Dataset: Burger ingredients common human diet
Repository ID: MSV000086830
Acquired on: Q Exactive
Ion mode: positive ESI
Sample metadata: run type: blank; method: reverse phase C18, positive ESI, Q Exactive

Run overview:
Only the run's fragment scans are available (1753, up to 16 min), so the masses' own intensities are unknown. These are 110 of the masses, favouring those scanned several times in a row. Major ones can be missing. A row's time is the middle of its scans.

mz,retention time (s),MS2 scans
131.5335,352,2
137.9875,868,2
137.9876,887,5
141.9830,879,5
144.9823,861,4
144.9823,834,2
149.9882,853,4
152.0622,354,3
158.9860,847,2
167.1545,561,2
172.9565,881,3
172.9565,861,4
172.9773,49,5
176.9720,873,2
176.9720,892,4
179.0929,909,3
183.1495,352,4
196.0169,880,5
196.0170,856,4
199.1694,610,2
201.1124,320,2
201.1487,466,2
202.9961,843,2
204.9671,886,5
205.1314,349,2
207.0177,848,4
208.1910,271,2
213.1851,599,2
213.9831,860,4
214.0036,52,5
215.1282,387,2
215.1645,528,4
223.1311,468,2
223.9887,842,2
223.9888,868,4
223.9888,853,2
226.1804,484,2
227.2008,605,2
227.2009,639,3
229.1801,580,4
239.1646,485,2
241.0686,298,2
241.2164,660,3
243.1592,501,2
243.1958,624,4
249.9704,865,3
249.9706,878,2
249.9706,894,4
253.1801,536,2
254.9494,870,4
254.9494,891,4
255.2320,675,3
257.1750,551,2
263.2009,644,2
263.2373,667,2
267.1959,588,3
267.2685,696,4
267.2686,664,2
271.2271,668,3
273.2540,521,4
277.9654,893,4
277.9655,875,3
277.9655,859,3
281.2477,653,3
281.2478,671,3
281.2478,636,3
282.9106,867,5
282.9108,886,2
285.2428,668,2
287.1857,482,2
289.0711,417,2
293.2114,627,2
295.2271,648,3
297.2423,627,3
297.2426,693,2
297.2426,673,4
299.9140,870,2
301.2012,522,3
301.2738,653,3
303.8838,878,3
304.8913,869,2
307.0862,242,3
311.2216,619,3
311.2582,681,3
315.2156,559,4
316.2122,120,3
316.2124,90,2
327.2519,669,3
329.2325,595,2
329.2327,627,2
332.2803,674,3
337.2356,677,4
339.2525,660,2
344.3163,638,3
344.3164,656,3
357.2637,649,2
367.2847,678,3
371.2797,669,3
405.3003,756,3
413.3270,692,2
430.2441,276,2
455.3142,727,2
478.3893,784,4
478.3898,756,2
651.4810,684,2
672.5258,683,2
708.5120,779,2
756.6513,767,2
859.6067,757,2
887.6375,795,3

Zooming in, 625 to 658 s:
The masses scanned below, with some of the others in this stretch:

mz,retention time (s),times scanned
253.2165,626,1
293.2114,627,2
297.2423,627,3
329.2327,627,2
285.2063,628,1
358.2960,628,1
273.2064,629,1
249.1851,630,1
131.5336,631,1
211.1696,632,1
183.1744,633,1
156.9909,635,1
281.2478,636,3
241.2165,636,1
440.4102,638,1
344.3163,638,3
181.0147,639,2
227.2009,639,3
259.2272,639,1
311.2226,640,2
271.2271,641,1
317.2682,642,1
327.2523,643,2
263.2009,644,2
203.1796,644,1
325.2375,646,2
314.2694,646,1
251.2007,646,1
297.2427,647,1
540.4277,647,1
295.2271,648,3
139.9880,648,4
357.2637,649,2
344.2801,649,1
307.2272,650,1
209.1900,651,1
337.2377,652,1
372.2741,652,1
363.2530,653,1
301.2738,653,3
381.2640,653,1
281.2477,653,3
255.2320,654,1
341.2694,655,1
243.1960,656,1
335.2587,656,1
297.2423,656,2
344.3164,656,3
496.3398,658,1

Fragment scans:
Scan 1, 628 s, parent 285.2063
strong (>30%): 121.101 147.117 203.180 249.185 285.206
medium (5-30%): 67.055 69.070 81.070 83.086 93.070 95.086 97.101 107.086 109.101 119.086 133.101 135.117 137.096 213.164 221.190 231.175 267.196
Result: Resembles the [M+H]+ spectrum of Nephromopsic acid (CCCCCCCCCCCCCC1OC(=O)C(C)C1C(=O)O, m/z 327.2530); the precursor differs by -C3H6. That gives C16H28O4 ([M+H]+). Most simply C3H6 fewer (shorter chain), position undetermined. Treat the relationship as a lead only.
Assigned peaks: m/z 285.206 C16H29O4+ (precursor); m/z 267.196 C16H27O3+ loss of H2O; m/z 249.185 C16H25O2+ loss of 2 H2O; m/z 231.175 C16H23O+ loss of 3 H2O; m/z 221.190 C15H25O+ loss of CH2O2 + H2O; m/z 203.180 C15H23+; m/z 147.117 C11H15+; m/z 137.096 C9H13O+; m/z 135.117 C10H15+; m/z 133.101 C10H13+; m/z 119.086 C9H11+; m/z 109.101 C8H13+; m/z 107.086 C8H11+; m/z 97.101 C7H13+; m/z 95.086 C7H11+; m/z 93.070 C7H9+; m/z 83.086 C6H11+; m/z 81.070 C6H9+; m/z 69.070 C5H9+; m/z 67.055 C5H7+

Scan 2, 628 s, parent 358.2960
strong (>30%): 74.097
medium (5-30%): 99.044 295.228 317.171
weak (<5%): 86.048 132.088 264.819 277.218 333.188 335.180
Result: Tentative composition C20H40NO4+. A better scan would help confirm this.
Assigned peaks: m/z 295.228 C18H31O3+; m/z 99.044 C5H7O2+; m/z 74.097 C4H12N+

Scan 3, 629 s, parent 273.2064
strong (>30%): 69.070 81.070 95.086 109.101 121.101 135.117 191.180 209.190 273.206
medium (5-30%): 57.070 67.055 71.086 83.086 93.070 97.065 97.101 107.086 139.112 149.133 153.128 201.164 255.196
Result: [M+H]+ of C15H28O4; a weak lead is Pentadecanedioic acid, O=C(O)CCCCCCCCCCCCCC(=O)O or something close to it. Class: Fatty Acyls.
Ranked candidates for C15H28O4 [M+H]+: Pentadecanedioic acid, O=C(O)CCCCCCCCCCCCCC(=O)O 44%; other 56%
Assigned peaks: m/z 273.206 C15H29O4+ (precursor); m/z 255.196 C15H27O3+ loss of H2O; m/z 209.190 C14H25O+ loss of CH2O2 + H2O; m/z 201.164 C15H21+; m/z 191.180 C14H23+; m/z 153.128 C10H17O+; m/z 149.133 C11H17+; m/z 139.112 C9H15O+; m/z 135.117 C10H15+; m/z 109.101 C8H13+; m/z 107.086 C8H11+; m/z 97.101 C7H13+; m/z 97.065 C6H9O+; m/z 95.086 C7H11+; m/z 93.070 C7H9+; m/z 83.086 C6H11+; m/z 81.070 C6H9+; m/z 71.086 C5H11+; m/z 69.070 C5H9+; m/z 67.055 C5H7+; m/z 57.070 C4H9+

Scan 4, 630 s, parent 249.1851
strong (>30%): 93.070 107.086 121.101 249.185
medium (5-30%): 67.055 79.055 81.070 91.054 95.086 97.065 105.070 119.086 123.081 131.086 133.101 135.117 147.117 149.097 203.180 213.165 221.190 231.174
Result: Comes out with scan 1, and together they fit one molecule, C16H28O4, as [M+H]+ there and [M+H-2H2O]+ here. So this ion is probably C16H25O2+.
Assigned peaks: m/z 249.185 C16H25O2+ (precursor); m/z 231.174 C16H23O+ loss of H2O; m/z 213.165 C16H21+ loss of 2 H2O; m/z 149.097 C10H13O+; m/z 147.117 C11H15+; m/z 135.117 C10H15+; m/z 133.101 C10H13+; m/z 131.086 C10H11+; m/z 119.086 C9H11+; m/z 107.086 C8H11+; m/z 105.070 C8H9+; m/z 97.065 C6H9O+; m/z 95.086 C7H11+; m/z 93.070 C7H9+; m/z 91.054 C7H7+; m/z 81.070 C6H9+; m/z 79.055 C6H7+; m/z 67.055 C5H7+

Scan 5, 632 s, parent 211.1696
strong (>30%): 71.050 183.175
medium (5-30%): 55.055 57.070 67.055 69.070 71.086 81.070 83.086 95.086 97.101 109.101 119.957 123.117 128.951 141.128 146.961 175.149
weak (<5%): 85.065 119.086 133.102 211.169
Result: Composition C13H23O2+; not identified further.
Assigned peaks: m/z 211.169 C13H23O2+ (precursor); m/z 183.175 C12H23O+ loss of CO; m/z 175.149 C13H19+ loss of 2 H2O; m/z 141.128 C9H17O+ loss of C4H6O; m/z 123.117 C9H15+ loss of C4H8O2; m/z 109.101 C8H13+; m/z 97.101 C7H13+; m/z 95.086 C7H11+; m/z 83.086 C6H11+; m/z 81.070 C6H9+; m/z 71.086 C5H11+; m/z 71.050 C4H7O+; m/z 69.070 C5H9+; m/z 67.055 C5H7+; m/z 57.070 C4H9+; m/z 55.055 C4H7+

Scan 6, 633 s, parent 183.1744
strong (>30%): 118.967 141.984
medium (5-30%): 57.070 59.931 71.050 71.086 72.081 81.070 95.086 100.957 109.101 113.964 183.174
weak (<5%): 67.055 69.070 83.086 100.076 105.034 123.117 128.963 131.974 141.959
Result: Tentative composition C12H23O+. Possibly formed in the source. Some main peaks are unassigned, so the spectrum may be mixed.

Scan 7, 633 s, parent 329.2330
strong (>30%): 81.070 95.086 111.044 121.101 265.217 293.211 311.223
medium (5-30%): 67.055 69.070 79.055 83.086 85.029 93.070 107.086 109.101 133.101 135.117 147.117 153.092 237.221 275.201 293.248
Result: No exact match. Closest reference: Nephromopsic acid, CCCCCCCCCCCCCC1OC(=O)C(C)C1C(=O)O ([M+H]+ 327.2530), shifted by +1.9793 (+O -CH2). So [M+H]+ of C18H32O5. Treat the relationship as a lead only.
Assigned peaks: m/z 311.223 C18H31O4+ loss of H2O; m/z 293.211 C18H29O3+ loss of 2 H2O; m/z 275.201 C18H27O2+ loss of 3 H2O; m/z 265.217 C17H29O2+ loss of CH2O2 + H2O; m/z 147.117 C11H15+; m/z 135.117 C10H15+; m/z 133.101 C10H13+; m/z 111.044 C6H7O2+; m/z 109.101 C8H13+; m/z 107.086 C8H11+; m/z 95.086 C7H11+; m/z 93.070 C7H9+; m/z 83.086 C6H11+; m/z 81.070 C6H9+; m/z 79.055 C6H7+; m/z 69.070 C5H9+; m/z 67.055 C5H7+

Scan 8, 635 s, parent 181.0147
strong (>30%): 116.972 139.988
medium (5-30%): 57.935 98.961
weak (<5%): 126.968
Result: Reads as inorganic or metal-containing ion.

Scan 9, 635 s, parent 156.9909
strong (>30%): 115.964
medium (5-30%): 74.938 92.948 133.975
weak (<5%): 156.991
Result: Reads as inorganic or metal-containing ion.

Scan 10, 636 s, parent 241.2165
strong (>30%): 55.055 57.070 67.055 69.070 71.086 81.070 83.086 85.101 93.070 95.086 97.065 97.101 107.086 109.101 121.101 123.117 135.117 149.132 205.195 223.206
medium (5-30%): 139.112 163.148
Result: Level 3: related to the [M+H-H2O]+ ion of 16-hydroxypalmitic acid, O=C(O)CCCCCCCCCCCCCCCO, with -CH2 (-14.0157 Da). Ion formula C15H29O2+.
Assigned peaks: m/z 223.206 C15H27O+ loss of H2O; m/z 205.195 C15H25+ loss of 2 H2O; m/z 163.148 C12H19+; m/z 139.112 C9H15O+; m/z 123.117 C9H15+; m/z 109.101 C8H13+; m/z 107.086 C8H11+; m/z 97.101 C7H13+; m/z 97.065 C6H9O+; m/z 95.086 C7H11+; m/z 93.070 C7H9+; m/z 85.101 C6H13+; m/z 83.086 C6H11+; m/z 81.070 C6H9+; m/z 71.086 C5H11+; m/z 69.070 C5H9+; m/z 67.055 C5H7+; m/z 57.070 C4H9+; m/z 55.055 C4H7+

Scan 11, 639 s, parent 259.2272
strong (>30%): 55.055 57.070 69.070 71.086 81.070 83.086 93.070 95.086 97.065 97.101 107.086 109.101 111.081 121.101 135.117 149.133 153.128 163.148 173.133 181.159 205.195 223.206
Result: Level 3: related to the [M+H]+ ion of 16-hydroxypalmitic acid, O=C(O)CCCCCCCCCCCCCCCO, with -CH2 (-14.0157 Da). That gives C15H30O3 ([M+H]+). Suggests one CH2 fewer (demethylated form or lower homolog). The formula is firmer than the structure.
Assigned peaks: m/z 223.206 C15H27O+ loss of 2 H2O; m/z 205.195 C15H25+ loss of 3 H2O; m/z 181.159 C12H21O+; m/z 163.148 C12H19+; m/z 135.117 C10H15+; m/z 111.081 C7H11O+; m/z 109.101 C8H13+; m/z 107.086 C8H11+; m/z 97.101 C7H13+; m/z 97.065 C6H9O+; m/z 95.086 C7H11+; m/z 93.070 C7H9+; m/z 83.086 C6H11+; m/z 81.070 C6H9+; m/z 71.086 C5H11+; m/z 69.070 C5H9+; m/z 57.070 C4H9+; m/z 55.055 C4H7+

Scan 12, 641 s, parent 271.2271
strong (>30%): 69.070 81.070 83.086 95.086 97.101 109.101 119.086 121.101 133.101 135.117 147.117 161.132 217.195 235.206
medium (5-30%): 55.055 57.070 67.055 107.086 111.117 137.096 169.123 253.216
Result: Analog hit: 16-hydroxypalmitic acid | O=C(O)CCCCCCCCCCCCCCCO | [M+H]+ | delta -2.0157 | -H2. Ion C16H31O3+, neutral C16H30O3. Most simply two fewer hydrogens (one more ring or double bond), position undetermined. The scaffold is a hypothesis.
Assigned peaks: m/z 253.216 C16H29O2+ loss of H2O; m/z 235.206 C16H27O+ loss of 2 H2O; m/z 217.195 C16H25+ loss of 3 H2O; m/z 169.123 C10H17O2+; m/z 147.117 C11H15+; m/z 137.096 C9H13O+; m/z 135.117 C10H15+; m/z 133.101 C10H13+; m/z 119.086 C9H11+; m/z 111.117 C8H15+; m/z 109.101 C8H13+; m/z 107.086 C8H11+; m/z 97.101 C7H13+; m/z 95.086 C7H11+; m/z 83.086 C6H11+; m/z 81.070 C6H9+; m/z 69.070 C5H9+; m/z 67.055 C5H7+; m/z 57.070 C4H9+; m/z 55.055 C4H7+

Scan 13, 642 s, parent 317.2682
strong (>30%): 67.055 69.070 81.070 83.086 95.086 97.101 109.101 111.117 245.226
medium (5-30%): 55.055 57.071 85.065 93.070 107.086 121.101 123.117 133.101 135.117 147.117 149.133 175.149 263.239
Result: Ion C18H37O4+, likely [M+H]+ of C18H36O4; structure open. Class: Fatty Acyls.
Ranked candidates for C18H36O4 [M+H]+: 2,4-dihydroxyhexadecyl acetate, CCCCCCCCCCCCC(O)CC(O)COC(C)=O 14%; other 86%
Assigned peaks: m/z 245.226 C18H29+; m/z 149.133 C11H17+; m/z 147.117 C11H15+; m/z 135.117 C10H15+; m/z 133.101 C10H13+; m/z 123.117 C9H15+; m/z 111.117 C8H15+; m/z 109.101 C8H13+; m/z 107.086 C8H11+; m/z 97.101 C7H13+; m/z 95.086 C7H11+; m/z 93.070 C7H9+; m/z 85.065 C5H9O+; m/z 83.086 C6H11+; m/z 81.070 C6H9+; m/z 69.070 C5H9+; m/z 67.055 C5H7+; m/z 57.071 C4H9+; m/z 55.055 C4H7+

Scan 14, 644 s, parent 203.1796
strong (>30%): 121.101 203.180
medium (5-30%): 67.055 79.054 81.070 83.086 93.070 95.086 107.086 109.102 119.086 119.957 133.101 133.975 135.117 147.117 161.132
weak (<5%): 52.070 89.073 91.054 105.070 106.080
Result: Composition C15H23+; not identified further.
Assigned peaks: m/z 203.180 C15H23+ (precursor); m/z 161.132 C12H17+ loss of C3H6; m/z 147.117 C11H15+ loss of C4H8; m/z 135.117 C10H15+ loss of C5H8; m/z 133.101 C10H13+ loss of C5H10; m/z 119.086 C9H11+ loss of C6H12; m/z 109.102 C8H13+ loss of C7H10; m/z 107.086 C8H11+ loss of C7H12; m/z 105.070 C8H9+ loss of C7H14; m/z 95.086 C7H11+; m/z 93.070 C7H9+; m/z 91.054 C7H7+; m/z 83.086 C6H11+; m/z 81.070 C6H9+; m/z 79.054 C6H7+; m/z 67.055 C5H7+

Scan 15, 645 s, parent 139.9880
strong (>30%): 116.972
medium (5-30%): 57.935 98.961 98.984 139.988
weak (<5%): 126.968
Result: Reads as inorganic or metal-containing ion.

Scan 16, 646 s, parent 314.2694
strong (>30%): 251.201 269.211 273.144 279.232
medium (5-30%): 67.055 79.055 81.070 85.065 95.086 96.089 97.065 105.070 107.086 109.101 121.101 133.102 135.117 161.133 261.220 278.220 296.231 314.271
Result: Ion C18H36NO3+, likely [M+NH4]+ of C18H32O3; structure open.
Assigned peaks: m/z 314.271 C18H36NO3+ (precursor); m/z 279.232 C18H31O2+ loss of H2O + NH3; m/z 269.211 C16H29O3+ loss of C2H7N; m/z 251.201 C16H27O2+; m/z 161.133 C12H17+; m/z 135.117 C10H15+; m/z 133.102 C10H13+; m/z 109.101 C8H13+; m/z 107.086 C8H11+; m/z 105.070 C8H9+; m/z 97.065 C6H9O+; m/z 95.086 C7H11+; m/z 85.065 C5H9O+; m/z 81.070 C6H9+; m/z 79.055 C6H7+; m/z 67.055 C5H7+

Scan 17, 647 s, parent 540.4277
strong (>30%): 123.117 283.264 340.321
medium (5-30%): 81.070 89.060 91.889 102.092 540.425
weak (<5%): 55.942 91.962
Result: Ion C31H58NO6+, likely [M+H]+ of C31H57NO6; structure open. Class: Fatty Acyls.
Ranked candidates for C31H57NO6 [M+H]+: CCCCCCCCCCCCCCCC(=O)OCCN1C(C)(C)CC(OC(=O)CCC(=O)O)CC1(C)C (in silico) 23%; other 77%
Assigned peaks: m/z 540.425 C31H58NO6+ (precursor); m/z 340.321 C21H42NO2+; m/z 283.264 C18H35O2+; m/z 123.117 C9H15+; m/z 102.092 C5H12NO+; m/z 81.070 C6H9+

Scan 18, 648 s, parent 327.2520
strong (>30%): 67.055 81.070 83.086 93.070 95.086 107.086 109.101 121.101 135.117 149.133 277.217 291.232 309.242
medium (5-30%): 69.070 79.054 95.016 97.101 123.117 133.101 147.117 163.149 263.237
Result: Ion C19H35O4+, likely [M+H]+ of C19H34O4; structure open. Class: Fatty Acyls.
Assigned peaks: m/z 291.232 C19H31O2+ loss of 2 H2O; m/z 277.217 C18H29O2+; m/z 263.237 C18H31O+ loss of CH2O2 + H2O; m/z 163.149 C12H19+; m/z 149.133 C11H17+; m/z 147.117 C11H15+; m/z 135.117 C10H15+; m/z 133.101 C10H13+; m/z 123.117 C9H15+; m/z 109.101 C8H13+; m/z 107.086 C8H11+; m/z 97.101 C7H13+; m/z 95.086 C7H11+; m/z 93.070 C7H9+; m/z 83.086 C6H11+; m/z 81.070 C6H9+; m/z 79.054 C6H7+; m/z 69.070 C5H9+; m/z 67.055 C5H7+

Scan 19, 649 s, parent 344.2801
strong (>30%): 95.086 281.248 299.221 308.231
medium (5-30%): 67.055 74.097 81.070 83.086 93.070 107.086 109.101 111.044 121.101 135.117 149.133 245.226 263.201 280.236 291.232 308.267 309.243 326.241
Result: Ion C19H38NO4+, likely [M+NH4]+ of C19H34O4; structure open.
Assigned peaks: m/z 309.243 C19H33O3+ loss of H2O + NH3; m/z 299.221 C17H31O4+ loss of C2H7N; m/z 291.232 C19H31O2+ loss of 2 H2O + NH3; m/z 281.248 C18H33O2+ loss of CH5NO2; m/z 263.201 C17H27O2+; m/z 149.133 C11H17+; m/z 135.117 C10H15+; m/z 111.044 C6H7O2+; m/z 109.101 C8H13+; m/z 107.086 C8H11+; m/z 95.086 C7H11+; m/z 93.070 C7H9+; m/z 83.086 C6H11+; m/z 81.070 C6H9+; m/z 67.055 C5H7+

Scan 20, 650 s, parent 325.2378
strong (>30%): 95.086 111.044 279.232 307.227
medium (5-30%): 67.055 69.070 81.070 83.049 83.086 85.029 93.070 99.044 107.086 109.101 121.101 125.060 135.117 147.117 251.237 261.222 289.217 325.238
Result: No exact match. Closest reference: FA 18:1;O2 ([M+H-H2O]+ 297.2424), shifted by +27.9949 (+CO). Ion formula C19H33O4+. The scaffold is a hypothesis.
Assigned peaks: m/z 325.238 C19H33O4+ (precursor); m/z 307.227 C19H31O3+ loss of H2O; m/z 289.217 C19H29O2+ loss of 2 H2O; m/z 279.232 C18H31O2+ loss of CH2O2; m/z 261.222 C18H29O+ loss of CH2O2 + H2O; m/z 147.117 C11H15+; m/z 135.117 C10H15+; m/z 125.060 C7H9O2+; m/z 111.044 C6H7O2+; m/z 109.101 C8H13+; m/z 107.086 C8H11+; m/z 99.044 C5H7O2+; m/z 95.086 C7H11+; m/z 93.070 C7H9+; m/z 85.029 C4H5O2+; m/z 83.086 C6H11+; m/z 83.049 C5H7O+; m/z 81.070 C6H9+; m/z 69.070 C5H9+; m/z 67.055 C5H7+

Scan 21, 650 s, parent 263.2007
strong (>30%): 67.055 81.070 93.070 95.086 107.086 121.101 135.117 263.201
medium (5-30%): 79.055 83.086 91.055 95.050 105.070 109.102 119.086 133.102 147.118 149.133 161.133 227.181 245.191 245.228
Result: Composition C17H27O2+; not identified further. Possibly formed in the source.
Assigned peaks: m/z 263.201 C17H27O2+ (precursor); m/z 245.191 C17H25O+ loss of H2O; m/z 227.181 C17H23+ loss of 2 H2O; m/z 161.133 C12H17+; m/z 149.133 C11H17+; m/z 147.118 C11H15+; m/z 135.117 C10H15+; m/z 133.102 C10H13+; m/z 119.086 C9H11+; m/z 109.102 C8H13+; m/z 107.086 C8H11+; m/z 105.070 C8H9+; m/z 95.086 C7H11+; m/z 95.050 C6H7O+; m/z 93.070 C7H9+; m/z 91.055 C7H7+; m/z 83.086 C6H11+; m/z 81.070 C6H9+; m/z 79.055 C6H7+; m/z 67.055 C5H7+

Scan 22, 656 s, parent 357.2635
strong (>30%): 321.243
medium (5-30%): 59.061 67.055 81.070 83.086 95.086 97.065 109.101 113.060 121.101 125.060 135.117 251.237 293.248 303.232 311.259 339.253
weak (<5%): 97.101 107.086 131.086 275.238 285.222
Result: Ion C20H37O5+, likely [M+H]+ of C20H36O5; structure open.
Assigned peaks: m/z 339.253 C20H35O4+ loss of H2O; m/z 321.243 C20H33O3+ loss of 2 H2O; m/z 311.259 C19H35O3+ loss of CH2O2; m/z 303.232 C20H31O2+ loss of 3 H2O; m/z 293.248 C19H33O2+ loss of CH2O2 + H2O; m/z 275.238 C19H31O+; m/z 251.237 C17H31O+; m/z 135.117 C10H15+; m/z 125.060 C7H9O2+; m/z 113.060 C6H9O2+; m/z 109.101 C8H13+; m/z 107.086 C8H11+; m/z 97.065 C6H9O+; m/z 95.086 C7H11+; m/z 83.086 C6H11+; m/z 81.070 C6H9+; m/z 67.055 C5H7+

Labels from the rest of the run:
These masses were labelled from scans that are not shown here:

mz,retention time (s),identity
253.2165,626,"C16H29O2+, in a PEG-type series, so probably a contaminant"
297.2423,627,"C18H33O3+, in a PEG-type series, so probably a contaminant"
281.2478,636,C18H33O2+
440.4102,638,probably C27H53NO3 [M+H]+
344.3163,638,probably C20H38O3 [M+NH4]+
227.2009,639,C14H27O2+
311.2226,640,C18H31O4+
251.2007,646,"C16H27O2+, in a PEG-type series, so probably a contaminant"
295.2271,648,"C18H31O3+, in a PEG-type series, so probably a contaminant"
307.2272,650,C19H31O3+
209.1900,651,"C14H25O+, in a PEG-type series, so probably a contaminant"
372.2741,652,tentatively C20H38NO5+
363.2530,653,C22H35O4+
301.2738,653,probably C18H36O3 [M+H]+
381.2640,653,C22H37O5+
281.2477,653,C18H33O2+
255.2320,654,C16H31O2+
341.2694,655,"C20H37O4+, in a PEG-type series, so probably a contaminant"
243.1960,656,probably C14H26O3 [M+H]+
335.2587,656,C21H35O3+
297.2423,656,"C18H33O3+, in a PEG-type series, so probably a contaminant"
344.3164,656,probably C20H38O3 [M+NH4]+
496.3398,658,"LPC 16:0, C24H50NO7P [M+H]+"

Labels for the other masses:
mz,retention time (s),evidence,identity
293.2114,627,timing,probably [M+H-2H2O]+ of the molecule that gives 329.2327 (C18H32O5)
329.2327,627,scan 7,probably C18H32O5 [M+H]+
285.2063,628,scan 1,probably C16H28O4 [M+H]+
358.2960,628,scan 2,tentatively C20H40NO4+
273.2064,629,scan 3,"tentatively Pentadecanedioic acid or an isomer, C15H28O4 [M+H]+"
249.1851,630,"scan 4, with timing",probably [M+H-2H2O]+ of the molecule that gives 285.2063 (C16H28O4)
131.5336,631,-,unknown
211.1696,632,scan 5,C13H23O2+
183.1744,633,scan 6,tentatively C12H23O+ (the spectrum may be mixed)
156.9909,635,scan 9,probably an inorganic or metal-containing ion
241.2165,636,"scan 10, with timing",probably [M+H-H2O]+ of the molecule that gives 259.2272 (C15H30O3)
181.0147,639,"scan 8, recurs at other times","probably an inorganic or metal-containing ion (perhaps background, or a peak's tail)"
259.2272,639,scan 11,probably C15H30O3 [M+H]+
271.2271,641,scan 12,probably C16H30O3 [M+H]+
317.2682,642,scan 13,probably C18H36O4 [M+H]+
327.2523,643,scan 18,probably C19H34O4 [M+H]+
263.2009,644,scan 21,C17H27O2+
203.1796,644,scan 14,C15H23+
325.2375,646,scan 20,C19H33O4+
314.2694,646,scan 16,probably C18H32O3 [M+NH4]+
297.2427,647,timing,probably [M+H]+ of the molecule that gives 314.2694 (C18H32O3)
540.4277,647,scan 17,probably C31H57NO6 [M+H]+
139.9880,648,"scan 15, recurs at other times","probably an inorganic or metal-containing ion (perhaps background, or a peak's tail)"
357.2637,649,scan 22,probably C20H36O5 [M+H]+
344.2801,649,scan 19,probably C19H34O4 [M+NH4]+
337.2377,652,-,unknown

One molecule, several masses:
- At 627 s, 2 masses probably come from one molecule, C18H32O5: 329.2327 [M+H]+ and 293.2114 [M+H-2H2O]+.
- At 628 s, 2 masses probably come from one molecule, C16H28O4: 285.2063 [M+H]+ and 249.1851 [M+H-2H2O]+.
- At 639 s, 2 masses probably come from one molecule, C15H30O3: 259.2272 [M+H]+ and 241.2165 [M+H-H2O]+.
- At 646 s, 2 masses probably come from one molecule, C18H32O3: 314.2694 [M+NH4]+ and 297.2427 [M+H]+.